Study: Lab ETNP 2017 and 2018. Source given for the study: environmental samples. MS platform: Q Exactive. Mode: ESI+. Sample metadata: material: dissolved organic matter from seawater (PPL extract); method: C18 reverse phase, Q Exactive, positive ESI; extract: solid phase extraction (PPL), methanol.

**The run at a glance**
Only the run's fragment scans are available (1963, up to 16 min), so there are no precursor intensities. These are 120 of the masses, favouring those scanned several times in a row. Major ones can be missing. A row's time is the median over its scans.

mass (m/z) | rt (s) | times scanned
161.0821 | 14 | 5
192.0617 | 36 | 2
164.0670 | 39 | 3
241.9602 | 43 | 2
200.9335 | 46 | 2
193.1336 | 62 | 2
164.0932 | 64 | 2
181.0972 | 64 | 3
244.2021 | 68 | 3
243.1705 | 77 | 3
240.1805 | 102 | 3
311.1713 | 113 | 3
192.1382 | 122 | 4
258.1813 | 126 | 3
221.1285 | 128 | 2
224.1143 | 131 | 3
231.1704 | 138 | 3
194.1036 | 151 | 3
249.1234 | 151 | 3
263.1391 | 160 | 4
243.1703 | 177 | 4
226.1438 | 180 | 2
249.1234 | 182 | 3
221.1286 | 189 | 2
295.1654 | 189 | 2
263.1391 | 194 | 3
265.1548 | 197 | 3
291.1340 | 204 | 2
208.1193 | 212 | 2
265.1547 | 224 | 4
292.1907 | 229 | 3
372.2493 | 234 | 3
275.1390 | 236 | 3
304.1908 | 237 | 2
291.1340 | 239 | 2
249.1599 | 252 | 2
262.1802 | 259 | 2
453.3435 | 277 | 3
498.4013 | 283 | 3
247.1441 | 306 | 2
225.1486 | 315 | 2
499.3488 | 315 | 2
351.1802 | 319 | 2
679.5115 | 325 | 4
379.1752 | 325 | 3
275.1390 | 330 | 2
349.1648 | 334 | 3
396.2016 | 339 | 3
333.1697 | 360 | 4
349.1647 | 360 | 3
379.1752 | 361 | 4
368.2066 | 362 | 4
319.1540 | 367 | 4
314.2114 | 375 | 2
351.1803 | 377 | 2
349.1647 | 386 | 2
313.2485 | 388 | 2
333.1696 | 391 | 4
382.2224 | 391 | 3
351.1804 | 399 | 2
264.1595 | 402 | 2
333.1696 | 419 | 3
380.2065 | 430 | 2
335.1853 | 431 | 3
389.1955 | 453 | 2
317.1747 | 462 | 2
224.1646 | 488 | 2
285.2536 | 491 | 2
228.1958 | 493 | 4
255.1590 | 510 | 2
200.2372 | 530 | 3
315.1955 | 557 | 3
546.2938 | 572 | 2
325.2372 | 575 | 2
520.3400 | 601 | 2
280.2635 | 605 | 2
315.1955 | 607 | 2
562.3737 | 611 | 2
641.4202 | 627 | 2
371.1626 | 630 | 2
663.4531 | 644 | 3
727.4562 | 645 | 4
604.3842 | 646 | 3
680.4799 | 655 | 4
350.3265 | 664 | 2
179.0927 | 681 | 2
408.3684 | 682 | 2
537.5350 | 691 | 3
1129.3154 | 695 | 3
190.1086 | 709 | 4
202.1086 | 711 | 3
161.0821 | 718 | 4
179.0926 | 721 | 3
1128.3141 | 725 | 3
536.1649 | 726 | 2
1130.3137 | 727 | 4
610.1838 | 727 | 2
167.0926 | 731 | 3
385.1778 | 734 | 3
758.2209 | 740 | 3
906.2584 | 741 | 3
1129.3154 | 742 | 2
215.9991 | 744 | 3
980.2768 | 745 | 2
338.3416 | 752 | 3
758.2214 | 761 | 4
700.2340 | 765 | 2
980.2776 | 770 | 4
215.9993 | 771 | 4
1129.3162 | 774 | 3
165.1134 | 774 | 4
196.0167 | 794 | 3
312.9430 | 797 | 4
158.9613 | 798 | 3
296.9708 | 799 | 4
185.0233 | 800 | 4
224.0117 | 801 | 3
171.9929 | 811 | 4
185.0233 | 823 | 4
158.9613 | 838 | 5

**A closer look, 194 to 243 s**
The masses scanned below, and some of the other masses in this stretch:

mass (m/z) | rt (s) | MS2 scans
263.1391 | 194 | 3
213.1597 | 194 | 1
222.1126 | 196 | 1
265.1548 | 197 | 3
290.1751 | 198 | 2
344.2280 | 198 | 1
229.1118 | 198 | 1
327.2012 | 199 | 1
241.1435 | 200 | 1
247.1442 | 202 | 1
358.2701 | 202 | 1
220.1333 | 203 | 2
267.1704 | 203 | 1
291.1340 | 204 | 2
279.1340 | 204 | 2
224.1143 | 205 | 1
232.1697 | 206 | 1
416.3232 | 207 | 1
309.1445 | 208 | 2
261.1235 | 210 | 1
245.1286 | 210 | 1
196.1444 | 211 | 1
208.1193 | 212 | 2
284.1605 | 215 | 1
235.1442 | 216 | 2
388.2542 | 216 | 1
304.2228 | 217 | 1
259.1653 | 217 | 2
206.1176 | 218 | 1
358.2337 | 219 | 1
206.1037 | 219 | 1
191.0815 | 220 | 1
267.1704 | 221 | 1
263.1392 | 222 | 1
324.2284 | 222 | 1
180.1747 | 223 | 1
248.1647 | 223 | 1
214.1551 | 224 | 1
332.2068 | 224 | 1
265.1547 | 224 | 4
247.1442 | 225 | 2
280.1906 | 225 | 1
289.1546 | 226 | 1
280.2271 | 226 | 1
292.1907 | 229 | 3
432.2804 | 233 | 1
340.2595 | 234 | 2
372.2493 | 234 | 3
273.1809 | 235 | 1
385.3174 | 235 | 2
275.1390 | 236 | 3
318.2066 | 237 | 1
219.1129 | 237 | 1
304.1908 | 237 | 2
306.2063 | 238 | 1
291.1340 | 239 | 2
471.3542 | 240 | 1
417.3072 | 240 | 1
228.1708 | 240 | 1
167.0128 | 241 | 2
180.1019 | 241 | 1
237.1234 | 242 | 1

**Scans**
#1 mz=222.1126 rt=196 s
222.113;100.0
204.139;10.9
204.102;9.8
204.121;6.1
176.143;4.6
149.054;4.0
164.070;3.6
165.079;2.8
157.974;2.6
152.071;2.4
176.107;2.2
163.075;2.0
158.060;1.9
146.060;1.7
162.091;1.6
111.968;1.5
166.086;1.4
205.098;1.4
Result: Ion formula C12H16NO3+; adduct and structure open. A better scan would help confirm this.

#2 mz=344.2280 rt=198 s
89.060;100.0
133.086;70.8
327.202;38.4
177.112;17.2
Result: [M+NH4]+ of C14H30O8: heptaethylene glycol, OCCOCCOCCOCCOCCOCCOCCO.
Peak assignments:
  m/z 327.202 C14H31O8+
  m/z 177.112 C8H17O4+ from *CCOCCOCCOCCO
  m/z 133.086 C6H13O3+ from *CCOCCOCCO
  m/z 89.060 C4H9O2+ from *CCOCCO
Possible structures for C14H30O8 [M+NH4]+ (probability):
  heptaethylene glycol, OCCOCCOCCOCCOCCOCCOCCO (96%)
  not listed (4%)

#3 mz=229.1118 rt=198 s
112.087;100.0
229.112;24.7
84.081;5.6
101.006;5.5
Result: Tentative formulas, best first: C9H17N4OS+ 0.67. If right, neutral C9H16N4OS, [M+H]+. Assuming C9H17N4OS+: assigned ions: 112.087 C5H10N3+, 101.006 C4H5OS+, 84.081 C5H10N+.

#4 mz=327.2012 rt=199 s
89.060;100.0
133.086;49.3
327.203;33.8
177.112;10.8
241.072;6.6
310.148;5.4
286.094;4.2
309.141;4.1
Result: Elutes with scan 2, and the two masses fit one molecule, C14H30O8, as [M+NH4]+ there and [M+H]+ here. [M+H]+ of C14H30O8; a weak lead is heptaethylene glycol, OCCOCCOCCOCCOCCOCCOCCO or something close to it.
Peak assignments:
  m/z 327.203 C14H31O8+ (precursor)
  m/z 177.112 C8H17O4+
  m/z 133.086 C6H13O3+
  m/z 89.060 C4H9O2+
Possible structures for C14H30O8 [M+H]+ (probability):
  heptaethylene glycol, OCCOCCOCCOCCOCCOCCOCCO (13%)
  not listed (87%)

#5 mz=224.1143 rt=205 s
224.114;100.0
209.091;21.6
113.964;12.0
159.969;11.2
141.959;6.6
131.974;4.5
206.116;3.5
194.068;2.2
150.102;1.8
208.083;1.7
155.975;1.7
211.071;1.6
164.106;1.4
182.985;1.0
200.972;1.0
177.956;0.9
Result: Ion formula probably C9H14N5O2+. A better scan would help confirm this.

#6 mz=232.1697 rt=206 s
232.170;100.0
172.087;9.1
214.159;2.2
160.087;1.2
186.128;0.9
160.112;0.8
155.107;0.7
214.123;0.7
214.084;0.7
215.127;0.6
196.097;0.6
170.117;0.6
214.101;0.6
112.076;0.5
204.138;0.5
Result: Ion formula probably C15H22NO+. A better scan would help confirm this.

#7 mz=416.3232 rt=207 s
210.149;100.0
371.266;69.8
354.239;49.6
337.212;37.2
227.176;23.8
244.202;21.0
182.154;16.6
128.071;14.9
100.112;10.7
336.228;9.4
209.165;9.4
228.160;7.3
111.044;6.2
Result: Mass differences fit C2H7N to 371.266. Low-mass fragments fit 128.071 C6H10NO2+, 111.044 C6H7O2+, 100.112 C6H14N+.

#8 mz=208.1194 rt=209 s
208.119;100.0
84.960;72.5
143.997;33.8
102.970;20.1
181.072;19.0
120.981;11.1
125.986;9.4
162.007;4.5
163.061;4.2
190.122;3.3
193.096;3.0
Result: Ion formula C9H14N5O+; adduct and structure open. This ion alone may not settle the call. Much of the strong signal is not assigned to this ion.

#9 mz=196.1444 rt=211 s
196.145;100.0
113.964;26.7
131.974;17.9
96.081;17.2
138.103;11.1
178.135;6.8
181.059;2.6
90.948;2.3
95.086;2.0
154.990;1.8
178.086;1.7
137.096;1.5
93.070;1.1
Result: Ion formula probably C10H18N3O+. This ion alone may not settle the call.

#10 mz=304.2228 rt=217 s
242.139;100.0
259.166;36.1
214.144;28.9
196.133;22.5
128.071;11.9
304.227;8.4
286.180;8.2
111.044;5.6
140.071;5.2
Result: Mass differences fit C2H7N to 259.166. Low-mass fragments fit 140.071 C7H10NO2+, 128.071 C6H10NO2+, 111.044 C6H7O2+. Tentative formulas, best first: C14H30N3O4+ 0.35.

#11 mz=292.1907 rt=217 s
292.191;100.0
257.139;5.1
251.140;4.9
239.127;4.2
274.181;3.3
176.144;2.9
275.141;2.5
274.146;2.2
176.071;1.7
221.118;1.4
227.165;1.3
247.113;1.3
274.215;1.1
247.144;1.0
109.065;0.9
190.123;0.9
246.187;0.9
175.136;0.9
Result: Ion C17H26NO3+, likely [M+H]+ of C17H25NO3; structure open.
Peak assignments:
  m/z 292.191 C17H26NO3+ (precursor)
  m/z 274.181 C17H24NO2+
  m/z 227.165 C13H23O3+
  m/z 221.118 C13H17O3+
  m/z 190.123 C12H16NO+
  m/z 176.144 C12H18N+
  m/z 176.071 C10H10NO2+
  m/z 175.136 C12H17N+•
  m/z 109.065 C7H9O+

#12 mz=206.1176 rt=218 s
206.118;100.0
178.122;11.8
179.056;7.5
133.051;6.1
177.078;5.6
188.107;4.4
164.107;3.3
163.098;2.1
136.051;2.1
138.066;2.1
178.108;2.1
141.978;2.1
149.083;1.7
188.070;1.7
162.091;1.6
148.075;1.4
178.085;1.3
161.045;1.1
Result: Ion formula probably C12H16NO2+.
Peak assignments:
  m/z 206.118 C12H16NO2+ (precursor)
  m/z 188.107 C12H14NO+
  m/z 178.122 C11H16NO+
  m/z 177.078 C10H11NO2+•
  m/z 164.107 C10H14NO+
  m/z 162.091 C10H12NO+
  m/z 149.083 C9H11NO+•

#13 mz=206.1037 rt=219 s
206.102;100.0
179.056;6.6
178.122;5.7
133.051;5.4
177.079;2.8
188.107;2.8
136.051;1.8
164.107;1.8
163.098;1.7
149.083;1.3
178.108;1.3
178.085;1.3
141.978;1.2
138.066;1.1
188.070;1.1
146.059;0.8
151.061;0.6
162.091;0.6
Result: Ion formula probably C9H12N5O+. This ion alone may not settle the call.

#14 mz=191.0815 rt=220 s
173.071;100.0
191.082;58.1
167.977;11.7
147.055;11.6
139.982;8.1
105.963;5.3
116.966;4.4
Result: Ion formula C10H11N2O2+; adduct and structure open. A better scan would help confirm this.
Peak assignments:
  m/z 191.082 C10H11N2O2+ (precursor)
  m/z 173.071 C10H9N2O+
  m/z 147.055 C8H7N2O+

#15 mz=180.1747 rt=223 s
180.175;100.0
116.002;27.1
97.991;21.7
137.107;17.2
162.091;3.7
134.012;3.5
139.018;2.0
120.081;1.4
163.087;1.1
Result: Ion formula probably C12H22N+. The call may need more than this one scan.

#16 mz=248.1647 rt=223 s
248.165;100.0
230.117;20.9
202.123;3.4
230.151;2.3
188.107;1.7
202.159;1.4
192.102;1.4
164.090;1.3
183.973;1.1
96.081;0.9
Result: Ion C15H22NO2+, likely [M+H]+ of C15H21NO2; structure open.

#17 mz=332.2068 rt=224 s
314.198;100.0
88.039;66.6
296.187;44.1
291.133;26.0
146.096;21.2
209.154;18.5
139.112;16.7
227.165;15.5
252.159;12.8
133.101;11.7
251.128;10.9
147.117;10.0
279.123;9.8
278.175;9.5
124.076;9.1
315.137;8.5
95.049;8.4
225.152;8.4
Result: Ion C16H30NO6+, likely [M+H]+ of C16H29NO6; structure open.
Peak assignments:
  m/z 278.175 C16H24NO3+
  m/z 252.159 C14H22NO3+
  m/z 251.128 C14H19O4+
  m/z 227.165 C13H23O3+
  m/z 209.154 C13H21O2+
  m/z 147.117 C11H15+
  m/z 146.096 C10H12N+
  m/z 139.112 C9H15O+
  m/z 133.101 C10H13+
  m/z 124.076 C7H10NO+
  m/z 95.049 C6H7O+
  m/z 88.039 C3H6NO2+

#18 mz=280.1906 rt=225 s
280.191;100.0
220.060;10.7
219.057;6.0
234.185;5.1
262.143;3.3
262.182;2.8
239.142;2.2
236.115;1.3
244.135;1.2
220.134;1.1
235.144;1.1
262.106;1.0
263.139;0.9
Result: Ion formula probably C16H26NO3+. A better scan would help confirm this.

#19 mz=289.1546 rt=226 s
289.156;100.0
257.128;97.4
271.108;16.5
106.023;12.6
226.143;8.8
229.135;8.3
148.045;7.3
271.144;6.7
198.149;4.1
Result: [M+H]+ of C16H20N2O3; best candidate, uncertain: COC(=O)c1ccc(C)cc1C1=NC(C)(C(C)C)C(=O)N1.
Peak assignments:
  m/z 289.156 C16H21N2O3+ (precursor)
  m/z 271.144 C16H19N2O2+
  m/z 257.128 C15H17N2O2+
Possible structures for C16H20N2O3 [M+H]+ (probability):
  COC(=O)c1ccc(C)cc1C1=NC(C)(C(C)C)C(=O)N1 (58%)
  Imazamethabenz methyl (meta), COC(=O)c1cc(C)ccc1C1=NC(C)(C(C)C)C(=O)N1 (16%)
  Rollipyrrole, C=CC1=C(C)C(=O)NC1(C=C1NC(=O)C(CC)=C1C)OC (6%)
  CCC1=C(C)C(=O)NC1=Cc1[nH]c(C)c(C(=O)OC)c1C (4%)
  not listed (16%)

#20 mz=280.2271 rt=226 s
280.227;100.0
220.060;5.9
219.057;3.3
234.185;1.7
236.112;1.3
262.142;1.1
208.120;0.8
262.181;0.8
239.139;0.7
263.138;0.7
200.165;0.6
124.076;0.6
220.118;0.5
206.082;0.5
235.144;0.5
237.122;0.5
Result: Mass differences fit C2H6O to 234.185. Low-mass fragments fit 124.076 C7H10NO+.

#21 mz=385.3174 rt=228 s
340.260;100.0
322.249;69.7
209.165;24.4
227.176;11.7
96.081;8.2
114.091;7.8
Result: Mass differences fit C2H7N to 340.260. Tentative formulas, best first: C20H41N4O3+ 0.82. If right, neutral C20H40N4O3, [M+H]+. Assuming C20H41N4O3+: fragments: 340.260 C18H34N3O3+, 322.249 C18H32N3O2+, 227.176 C12H23N2O2+, 209.165 C12H21N2O+, 114.091 C6H12NO+, 96.081 C6H10N+.

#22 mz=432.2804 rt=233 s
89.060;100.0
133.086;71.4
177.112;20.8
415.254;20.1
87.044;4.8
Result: Likely Nonaethylene glycol, OCCOCCOCCOCCOCCOCCOCCOCCOCCO (C18H38O10, [M+NH4]+).
Peak assignments:
  m/z 415.254 C18H39O10+
  m/z 177.112 C8H17O4+ from *CCOCCOCCOCCO
  m/z 133.086 C6H13O3+ from *CCOCCOCCO
  m/z 89.060 C4H9O2+ from *CCOCCO
  m/z 87.044 C4H7O2+
Possible structures for C18H38O10 [M+NH4]+ (probability):
  Nonaethylene glycol, OCCOCCOCCOCCOCCOCCOCCOCCOCCO (88%)
  not listed (12%)

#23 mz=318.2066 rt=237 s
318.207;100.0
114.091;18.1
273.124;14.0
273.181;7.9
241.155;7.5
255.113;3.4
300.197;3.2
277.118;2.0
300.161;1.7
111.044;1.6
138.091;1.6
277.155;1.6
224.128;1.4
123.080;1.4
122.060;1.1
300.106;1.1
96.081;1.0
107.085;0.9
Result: Ion formula probably C19H28NO3+. A better scan would help confirm this.

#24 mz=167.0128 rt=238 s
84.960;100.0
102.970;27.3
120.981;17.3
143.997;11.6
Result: Reads as inorganic or metal-containing ion.

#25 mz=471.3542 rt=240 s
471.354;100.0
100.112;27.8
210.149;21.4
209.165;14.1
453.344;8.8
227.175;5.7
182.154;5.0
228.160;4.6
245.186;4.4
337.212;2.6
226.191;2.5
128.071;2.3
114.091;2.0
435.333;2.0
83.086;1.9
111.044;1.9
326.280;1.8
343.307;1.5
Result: [M+H]+ of C24H46N4O5; a weak lead is NCCCCCCNC(=O)CCCCC(=O)NCCCCCCNC(=O)CCCCC(=O)O or something close to it.
Peak assignments:
  m/z 471.354 C24H47N4O5+ (precursor)
  m/z 453.344 C24H45N4O4+
  m/z 435.333 C24H43N4O3+
  m/z 343.307 C18H39N4O2+
  m/z 326.280 C18H36N3O2+
  m/z 245.186 C12H25N2O3+
  m/z 228.160 C12H22NO3+
  m/z 227.175 C12H23N2O2+
  m/z 226.191 C12H24N3O+
  m/z 210.149 C12H20NO2+
  m/z 209.165 C12H21N2O+
  m/z 182.154 C11H20NO+
  m/z 128.071 C6H10NO2+
  m/z 114.091 C6H12NO+
  m/z 111.044 C6H7O2+
  m/z 100.112 C6H14N+
  m/z 83.086 C6H11+
Possible structures for C24H46N4O5 [M+H]+ (probability):
  NCCCCCCNC(=O)CCCCC(=O)NCCCCCCNC(=O)CCCCC(=O)O (40%)
  not listed (60%)

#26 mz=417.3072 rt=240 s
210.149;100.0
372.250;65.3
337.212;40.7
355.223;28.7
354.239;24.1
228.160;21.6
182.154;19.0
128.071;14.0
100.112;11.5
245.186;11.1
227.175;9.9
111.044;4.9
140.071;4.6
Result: Mass differences fit C2H7N to 372.250. Low-mass fragments fit 128.071 C6H10NO2+, 100.112 C6H14N+. Tentative formulas, best first: C20H41N4O5+ 0.30.

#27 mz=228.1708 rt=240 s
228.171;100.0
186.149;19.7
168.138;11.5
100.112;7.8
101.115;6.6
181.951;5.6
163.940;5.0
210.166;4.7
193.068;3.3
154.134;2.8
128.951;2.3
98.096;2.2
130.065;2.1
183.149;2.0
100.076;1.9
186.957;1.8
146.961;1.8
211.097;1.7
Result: Ion formula probably C11H22N3O2+. The call may need more than this one scan.
Peak assignments:
  m/z 228.171 C11H22N3O2+ (precursor)
  m/z 186.149 C10H20NO2+
  m/z 183.149 C10H19N2O+
  m/z 168.138 C10H18NO+
  m/z 154.134 C8H16N3+
  m/z 100.112 C6H14N+
  m/z 100.076 C5H10NO+
  m/z 98.096 C6H12N+

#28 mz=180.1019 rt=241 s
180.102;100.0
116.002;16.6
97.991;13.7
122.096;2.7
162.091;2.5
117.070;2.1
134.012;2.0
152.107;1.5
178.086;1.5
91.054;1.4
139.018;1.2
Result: Ion formula probably C10H14NO2+.

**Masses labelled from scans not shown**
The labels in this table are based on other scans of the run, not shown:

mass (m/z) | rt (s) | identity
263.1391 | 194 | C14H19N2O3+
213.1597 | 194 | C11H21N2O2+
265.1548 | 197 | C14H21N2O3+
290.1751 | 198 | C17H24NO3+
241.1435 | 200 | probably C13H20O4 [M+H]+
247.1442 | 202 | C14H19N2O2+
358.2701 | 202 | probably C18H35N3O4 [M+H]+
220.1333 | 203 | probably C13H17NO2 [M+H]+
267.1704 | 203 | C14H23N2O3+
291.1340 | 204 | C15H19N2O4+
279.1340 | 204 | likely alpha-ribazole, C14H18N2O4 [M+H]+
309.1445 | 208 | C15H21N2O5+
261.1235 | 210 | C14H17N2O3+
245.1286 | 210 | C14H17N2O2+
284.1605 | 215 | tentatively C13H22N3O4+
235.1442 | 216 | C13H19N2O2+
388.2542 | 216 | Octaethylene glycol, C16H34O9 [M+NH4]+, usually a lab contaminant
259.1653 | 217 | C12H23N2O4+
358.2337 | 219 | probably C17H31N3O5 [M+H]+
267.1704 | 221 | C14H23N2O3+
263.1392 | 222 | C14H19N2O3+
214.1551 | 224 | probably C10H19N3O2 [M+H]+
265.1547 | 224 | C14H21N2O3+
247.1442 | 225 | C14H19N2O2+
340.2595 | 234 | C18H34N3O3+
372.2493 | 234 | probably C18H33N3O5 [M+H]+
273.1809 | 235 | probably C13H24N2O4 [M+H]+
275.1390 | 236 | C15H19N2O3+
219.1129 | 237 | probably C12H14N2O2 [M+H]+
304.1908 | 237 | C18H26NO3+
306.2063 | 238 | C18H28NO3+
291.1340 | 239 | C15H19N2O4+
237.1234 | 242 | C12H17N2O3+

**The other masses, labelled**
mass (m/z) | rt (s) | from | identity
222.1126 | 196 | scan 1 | probably C12H16NO3+
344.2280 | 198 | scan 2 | heptaethylene glycol, C14H30O8 [M+NH4]+, usually a lab contaminant
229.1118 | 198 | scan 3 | unassigned
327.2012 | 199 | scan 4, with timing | probably [M+H]+ of the molecule that gives 344.2280 (heptaethylene glycol), usually a lab contaminant
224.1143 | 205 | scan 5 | tentatively C9H14N5O2+
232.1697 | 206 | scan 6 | tentatively C15H22NO+
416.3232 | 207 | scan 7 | unassigned
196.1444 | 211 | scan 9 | tentatively C10H18N3O+
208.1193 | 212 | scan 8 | probably C9H14N5O+ (the spectrum may be mixed)
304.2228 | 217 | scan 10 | unassigned
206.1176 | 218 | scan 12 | tentatively C12H16NO2+
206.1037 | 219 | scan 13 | tentatively C9H12N5O+
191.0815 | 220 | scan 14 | probably C10H11N2O2+
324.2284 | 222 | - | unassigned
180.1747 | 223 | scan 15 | tentatively C12H22N+
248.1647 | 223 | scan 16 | probably C15H21NO2 [M+H]+
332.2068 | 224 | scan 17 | probably C16H29NO6 [M+H]+
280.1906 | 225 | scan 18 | tentatively C16H26NO3+
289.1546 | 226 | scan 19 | tentatively COC(=O)c1ccc(C)cc1C1=NC(C)(C(C)C)C(=O)N1, C16H20N2O3 [M+H]+
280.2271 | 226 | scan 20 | unassigned
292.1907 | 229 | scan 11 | probably C17H25NO3 [M+H]+
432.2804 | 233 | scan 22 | likely Nonaethylene glycol, C18H38O10 [M+NH4]+, usually a lab contaminant
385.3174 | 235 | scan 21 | unassigned
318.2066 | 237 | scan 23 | tentatively C19H28NO3+
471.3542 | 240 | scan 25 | tentatively NCCCCCCNC(=O)CCCCC(=O)NCCCCCCNC(=O)CCCCC(=O)O or an isomer, C24H46N4O5 [M+H]+, usually a lab contaminant
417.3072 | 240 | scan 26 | unassigned
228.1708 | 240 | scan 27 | tentatively C11H22N3O2+
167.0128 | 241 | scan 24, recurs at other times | probably an inorganic or metal-containing ion (perhaps background, or a peak's tail)
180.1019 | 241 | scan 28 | tentatively C10H14NO2+

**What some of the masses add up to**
- At 198 s, 2 masses probably come from one molecule, heptaethylene glycol (C14H30O8), usually a lab contaminant: 344.2280 [M+NH4]+ and 327.2012 [M+H]+.